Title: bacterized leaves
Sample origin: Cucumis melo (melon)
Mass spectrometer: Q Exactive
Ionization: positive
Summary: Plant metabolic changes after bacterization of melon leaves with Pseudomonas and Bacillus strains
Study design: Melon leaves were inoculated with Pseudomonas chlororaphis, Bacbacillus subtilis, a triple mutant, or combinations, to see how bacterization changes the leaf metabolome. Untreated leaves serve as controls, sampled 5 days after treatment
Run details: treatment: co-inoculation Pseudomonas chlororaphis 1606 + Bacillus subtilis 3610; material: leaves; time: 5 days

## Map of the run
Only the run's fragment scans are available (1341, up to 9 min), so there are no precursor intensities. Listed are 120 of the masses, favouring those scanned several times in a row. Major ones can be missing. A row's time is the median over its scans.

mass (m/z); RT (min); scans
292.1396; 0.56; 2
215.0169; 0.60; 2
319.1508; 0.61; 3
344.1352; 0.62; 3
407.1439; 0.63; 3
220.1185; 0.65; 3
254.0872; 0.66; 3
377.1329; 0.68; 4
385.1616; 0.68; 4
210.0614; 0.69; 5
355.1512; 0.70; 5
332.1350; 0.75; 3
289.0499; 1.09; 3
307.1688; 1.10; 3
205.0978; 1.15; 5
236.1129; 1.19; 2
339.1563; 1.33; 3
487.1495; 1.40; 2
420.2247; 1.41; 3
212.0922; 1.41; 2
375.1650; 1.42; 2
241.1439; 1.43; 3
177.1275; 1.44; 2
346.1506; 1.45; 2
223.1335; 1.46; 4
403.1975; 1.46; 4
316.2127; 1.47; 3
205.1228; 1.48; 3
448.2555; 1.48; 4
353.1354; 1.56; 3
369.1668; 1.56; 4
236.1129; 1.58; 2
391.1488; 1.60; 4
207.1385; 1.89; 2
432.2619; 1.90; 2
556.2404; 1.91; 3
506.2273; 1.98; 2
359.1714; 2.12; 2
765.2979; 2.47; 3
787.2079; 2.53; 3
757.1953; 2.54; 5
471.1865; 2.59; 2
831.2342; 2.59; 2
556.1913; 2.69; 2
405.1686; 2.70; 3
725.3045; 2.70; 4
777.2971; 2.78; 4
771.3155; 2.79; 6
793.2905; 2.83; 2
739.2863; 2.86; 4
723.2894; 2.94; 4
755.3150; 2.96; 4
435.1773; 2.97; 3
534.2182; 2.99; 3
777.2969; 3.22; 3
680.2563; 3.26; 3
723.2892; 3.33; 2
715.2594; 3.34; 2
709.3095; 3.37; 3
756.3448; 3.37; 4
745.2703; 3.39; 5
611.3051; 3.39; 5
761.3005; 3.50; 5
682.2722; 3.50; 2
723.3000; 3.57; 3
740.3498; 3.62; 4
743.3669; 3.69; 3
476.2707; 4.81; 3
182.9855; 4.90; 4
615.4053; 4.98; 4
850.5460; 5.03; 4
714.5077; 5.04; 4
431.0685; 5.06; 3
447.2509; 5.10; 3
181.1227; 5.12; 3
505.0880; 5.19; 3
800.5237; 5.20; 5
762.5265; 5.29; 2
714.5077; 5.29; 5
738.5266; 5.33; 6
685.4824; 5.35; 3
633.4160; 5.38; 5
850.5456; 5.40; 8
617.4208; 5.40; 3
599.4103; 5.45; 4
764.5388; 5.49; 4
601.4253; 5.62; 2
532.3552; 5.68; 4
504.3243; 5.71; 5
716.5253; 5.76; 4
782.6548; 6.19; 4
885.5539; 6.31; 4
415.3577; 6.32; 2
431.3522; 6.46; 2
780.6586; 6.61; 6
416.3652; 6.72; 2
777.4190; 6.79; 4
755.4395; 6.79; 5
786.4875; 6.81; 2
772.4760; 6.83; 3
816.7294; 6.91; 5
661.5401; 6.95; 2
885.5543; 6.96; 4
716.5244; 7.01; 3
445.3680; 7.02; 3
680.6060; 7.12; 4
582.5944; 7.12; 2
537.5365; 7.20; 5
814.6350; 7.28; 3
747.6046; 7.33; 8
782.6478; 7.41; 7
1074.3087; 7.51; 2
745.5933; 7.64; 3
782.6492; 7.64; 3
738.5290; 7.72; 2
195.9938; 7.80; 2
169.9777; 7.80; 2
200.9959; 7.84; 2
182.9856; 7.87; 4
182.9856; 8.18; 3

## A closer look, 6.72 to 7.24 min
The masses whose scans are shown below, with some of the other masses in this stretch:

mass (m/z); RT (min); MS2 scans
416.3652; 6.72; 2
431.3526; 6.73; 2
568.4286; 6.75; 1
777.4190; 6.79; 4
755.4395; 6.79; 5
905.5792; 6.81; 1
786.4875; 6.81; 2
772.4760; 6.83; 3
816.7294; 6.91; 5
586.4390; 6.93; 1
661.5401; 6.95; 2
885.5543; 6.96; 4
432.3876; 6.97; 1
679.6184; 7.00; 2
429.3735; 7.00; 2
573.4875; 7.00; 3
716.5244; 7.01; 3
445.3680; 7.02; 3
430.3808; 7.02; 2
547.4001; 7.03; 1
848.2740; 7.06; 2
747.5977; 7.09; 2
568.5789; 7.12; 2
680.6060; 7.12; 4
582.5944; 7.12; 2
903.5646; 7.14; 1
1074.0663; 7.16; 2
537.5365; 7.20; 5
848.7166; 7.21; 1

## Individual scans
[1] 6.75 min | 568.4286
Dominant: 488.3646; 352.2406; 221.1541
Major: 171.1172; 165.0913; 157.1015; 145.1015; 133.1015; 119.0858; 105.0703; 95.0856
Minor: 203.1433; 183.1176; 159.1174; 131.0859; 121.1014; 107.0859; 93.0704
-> Fragments with one fitting formula: 171.1172 C13H15+, 159.1174 C12H15+, 157.1015 C12H13+, 145.1015 C11H13+, 133.1015 C10H13+, 131.0859 C10H11+, 121.1014 C9H13+, 119.0858 C9H11+, 107.0859 C8H11+, 105.0703 C8H9+, 95.0856 C7H11+, 93.0704 C7H9+. Candidate ion formulas, none certain: C36H59NO2P+, score 0.15. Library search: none.

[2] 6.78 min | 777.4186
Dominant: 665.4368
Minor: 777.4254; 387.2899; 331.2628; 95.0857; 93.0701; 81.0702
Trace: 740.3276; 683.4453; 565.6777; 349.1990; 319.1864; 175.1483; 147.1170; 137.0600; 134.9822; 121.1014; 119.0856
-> Fragments with one fitting formula: 95.0857 C7H11+, 93.0701 C7H9+, 81.0702 C6H9+. No confident formula. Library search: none.

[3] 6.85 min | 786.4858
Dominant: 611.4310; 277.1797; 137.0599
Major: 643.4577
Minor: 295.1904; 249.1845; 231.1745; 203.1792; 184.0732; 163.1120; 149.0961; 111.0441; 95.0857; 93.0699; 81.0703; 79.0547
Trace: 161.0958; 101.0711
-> Fragments with one fitting formula: 163.1120 C11H15O+, 149.0961 C10H13O+, 111.0441 C6H7O2+, 95.0857 C7H11+, 93.0699 C7H9+, 81.0703 C6H9+, 79.0547 C6H7+. No confident formula. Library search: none.

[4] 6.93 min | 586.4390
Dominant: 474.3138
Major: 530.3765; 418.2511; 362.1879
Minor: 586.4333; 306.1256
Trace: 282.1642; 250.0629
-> C36H61NO3P+; most likely C36H60NO3P as [M+H]+. No structure assigned. Confidence 0.82.
Fragment ions: 306.1256 C16H21NO3P+; 362.1879 C20H29NO3P+; 418.2511 C24H37NO3P+; 474.3138 C28H45NO3P+; 530.3765 C32H53NO3P+ (loss of C4H8); 586.4333 precursor
Possible structures for C36H60NO3P [M+H]+ (probability): CCCCN(CCCC)P(=O)(Oc1ccc(C(C)(C)C)cc1C(C)(C)C)Oc1ccc(C(C)(C)C)cc1C(C)(C)C (in silico) 0.11; CC(C)(C)c1cc(C(C)(C)C)c(OP(N)(=O)Oc2c(C(C)(C)C)cc(C(C)(C)C)cc2C(C)(C)C)c(C(C)(C)C)c1 (in silico) 0.03; none of these 0.86

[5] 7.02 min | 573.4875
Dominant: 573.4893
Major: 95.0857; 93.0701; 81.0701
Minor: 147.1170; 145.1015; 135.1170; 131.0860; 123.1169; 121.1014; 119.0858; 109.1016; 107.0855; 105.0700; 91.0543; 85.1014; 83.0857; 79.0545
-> Candidate ion formulas, none certain: C37H65O4+, score 0.74. Assuming C37H65O4+: fragment formulas: 147.1170 C11H15+, 145.1015 C11H13+, 135.1170 C10H15+, 131.0860 C10H11+, 123.1169 C9H15+, 121.1014 C9H13+, 119.0858 C9H11+, 109.1016 C8H13+, 107.0855 C8H11+, 105.0700 C8H9+, 95.0857 C7H11+, 93.0701 C7H9+, 91.0543 C7H7+, 85.1014 C6H13+, 83.0857 C6H11+, 81.0701 C6H9+, 79.0545 C6H7+. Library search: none.

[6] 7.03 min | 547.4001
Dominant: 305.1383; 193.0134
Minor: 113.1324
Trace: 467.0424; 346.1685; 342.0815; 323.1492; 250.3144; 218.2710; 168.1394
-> C33H55O6+; most likely C33H54O6 as [M+H]+. No structure assigned. Confidence 0.99. Class: Benzene and substituted derivatives.
Fragment ions: 113.1324 C8H17+; 193.0134 C9H5O5+; 305.1383 C17H21O5+

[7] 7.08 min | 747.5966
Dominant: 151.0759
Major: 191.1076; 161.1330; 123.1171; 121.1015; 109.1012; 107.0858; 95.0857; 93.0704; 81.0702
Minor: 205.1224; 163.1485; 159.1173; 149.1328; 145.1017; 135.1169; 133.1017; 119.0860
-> Fragments with one fitting formula: 163.1485 C12H19+, 161.1330 C12H17+, 159.1173 C12H15+, 151.0759 C9H11O2+, 149.1328 C11H17+, 145.1017 C11H13+, 135.1169 C10H15+, 133.1017 C10H13+, 123.1171 C9H15+, 121.1015 C9H13+, 119.0860 C9H11+, 109.1012 C8H13+, 107.0858 C8H11+, 95.0857 C7H11+, 93.0704 C7H9+, 81.0702 C6H9+. Candidate ion formulas, none certain: C42H83O10+, score 0.31. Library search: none.

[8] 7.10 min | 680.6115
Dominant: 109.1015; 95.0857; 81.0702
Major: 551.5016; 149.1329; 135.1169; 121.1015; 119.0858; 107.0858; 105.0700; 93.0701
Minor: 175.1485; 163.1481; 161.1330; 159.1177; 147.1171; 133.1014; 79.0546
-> Fragments with one fitting formula: 163.1481 C12H19+, 161.1330 C12H17+, 159.1177 C12H15+, 149.1329 C11H17+, 147.1171 C11H15+, 135.1169 C10H15+, 133.1014 C10H13+, 121.1015 C9H13+, 119.0858 C9H11+, 109.1015 C8H13+, 107.0858 C8H11+, 105.0700 C8H9+, 95.0857 C7H11+, 93.0701 C7H9+, 81.0702 C6H9+, 79.0546 C6H7+. Candidate ion formulas, none certain: C42H83NO3P+, score 0.15. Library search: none.

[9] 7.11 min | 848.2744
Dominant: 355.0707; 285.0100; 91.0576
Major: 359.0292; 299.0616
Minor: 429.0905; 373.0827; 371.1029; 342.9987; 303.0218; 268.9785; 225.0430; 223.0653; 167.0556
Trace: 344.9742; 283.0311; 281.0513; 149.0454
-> Likely siloxane background ion. Confidence 0.95.

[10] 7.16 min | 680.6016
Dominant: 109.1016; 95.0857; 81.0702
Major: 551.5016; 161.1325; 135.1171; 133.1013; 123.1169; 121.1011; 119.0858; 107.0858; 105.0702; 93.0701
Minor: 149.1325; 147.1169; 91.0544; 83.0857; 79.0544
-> Ion formula probably C45H78NO3+. This scan alone may not settle the call. Confidence 0.58.
Fragment ions: 79.0544 C6H7+; 81.0702 C6H9+; 83.0857 C6H11+; 91.0544 C7H7+; 93.0701 C7H9+; 95.0857 C7H11+; 105.0702 C8H9+; 107.0858 C8H11+; 109.1016 C8H13+; 119.0858 C9H11+; 121.1011 C9H13+; 123.1169 C9H15+; 133.1013 C10H13+; 135.1171 C10H15+; 147.1169 C11H15+; 149.1325 C11H17+; 161.1325 C12H17+

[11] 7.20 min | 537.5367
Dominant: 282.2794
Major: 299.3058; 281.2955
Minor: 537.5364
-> Likely N-[2-(hexadecanoylamino)ethyl]hexadecanamide, CCCCCCCCCCCCCCCC(=O)NCCNC(=O)CCCCCCCCCCCCCCC or a close isomer (C34H68N2O2, [M+H]+). Confidence 0.73. Class: Fatty Acyls.
Fragment ions: 281.2955 C18H37N2+; 282.2794 C18H36NO+; 299.3058 C18H39N2O+; 537.5364 precursor

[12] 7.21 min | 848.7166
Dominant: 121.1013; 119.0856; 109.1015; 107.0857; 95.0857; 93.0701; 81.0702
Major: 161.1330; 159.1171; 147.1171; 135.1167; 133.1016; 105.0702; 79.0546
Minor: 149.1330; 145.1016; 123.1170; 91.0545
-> Fragments with one fitting formula: 161.1330 C12H17+, 159.1171 C12H15+, 149.1330 C11H17+, 147.1171 C11H15+, 145.1016 C11H13+, 135.1167 C10H15+, 133.1016 C10H13+, 123.1170 C9H15+, 121.1013 C9H13+, 119.0856 C9H11+, 109.1015 C8H13+, 107.0857 C8H11+, 105.0702 C8H9+, 95.0857 C7H11+, 93.0701 C7H9+, 91.0545 C7H7+, 81.0702 C6H9+, 79.0546 C6H7+. Often a marker: 91.0545 (benzyl or tropylium); isomers are possible. No confident formula. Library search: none.

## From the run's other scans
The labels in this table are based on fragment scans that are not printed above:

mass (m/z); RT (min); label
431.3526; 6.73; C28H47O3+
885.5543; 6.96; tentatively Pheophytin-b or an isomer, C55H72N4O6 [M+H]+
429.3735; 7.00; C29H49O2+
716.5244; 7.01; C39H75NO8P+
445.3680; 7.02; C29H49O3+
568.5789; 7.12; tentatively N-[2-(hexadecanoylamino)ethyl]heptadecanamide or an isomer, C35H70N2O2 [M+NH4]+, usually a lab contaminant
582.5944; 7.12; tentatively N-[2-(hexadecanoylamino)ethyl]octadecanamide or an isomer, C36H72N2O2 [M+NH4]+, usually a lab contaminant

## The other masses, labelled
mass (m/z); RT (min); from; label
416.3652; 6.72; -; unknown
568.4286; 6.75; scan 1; unknown
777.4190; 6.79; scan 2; unknown
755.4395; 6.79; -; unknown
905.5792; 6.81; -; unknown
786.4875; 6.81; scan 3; unknown
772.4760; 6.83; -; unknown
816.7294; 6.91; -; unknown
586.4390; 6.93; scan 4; probably C36H60NO3P [M+H]+
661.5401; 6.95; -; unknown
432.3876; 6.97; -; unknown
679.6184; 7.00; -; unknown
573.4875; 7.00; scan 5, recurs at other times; unknown (perhaps background, or a peak's tail)
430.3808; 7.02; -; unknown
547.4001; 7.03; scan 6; probably C33H54O6 [M+H]+
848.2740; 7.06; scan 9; probably a siloxane background ion
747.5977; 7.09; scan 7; unknown
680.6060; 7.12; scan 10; tentatively C45H78NO3+
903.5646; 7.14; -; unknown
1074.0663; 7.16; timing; probably [2M+H]+ of the molecule that gives 537.5365 (likely N-[2-(hexadecanoylamino)ethyl]hexadecanamide or an isomer), usually a lab contaminant
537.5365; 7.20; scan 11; likely N-[2-(hexadecanoylamino)ethyl]hexadecanamide or an isomer, C34H68N2O2 [M+H]+, usually a lab contaminant
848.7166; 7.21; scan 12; unknown

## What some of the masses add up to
- At 7.20 min, 2 masses probably come from one molecule, likely N-[2-(hexadecanoylamino)ethyl]hexadecanamide or an isomer (C34H68N2O2), usually a lab contaminant: 537.5365 [M+H]+ and 1074.0663 [2M+H]+.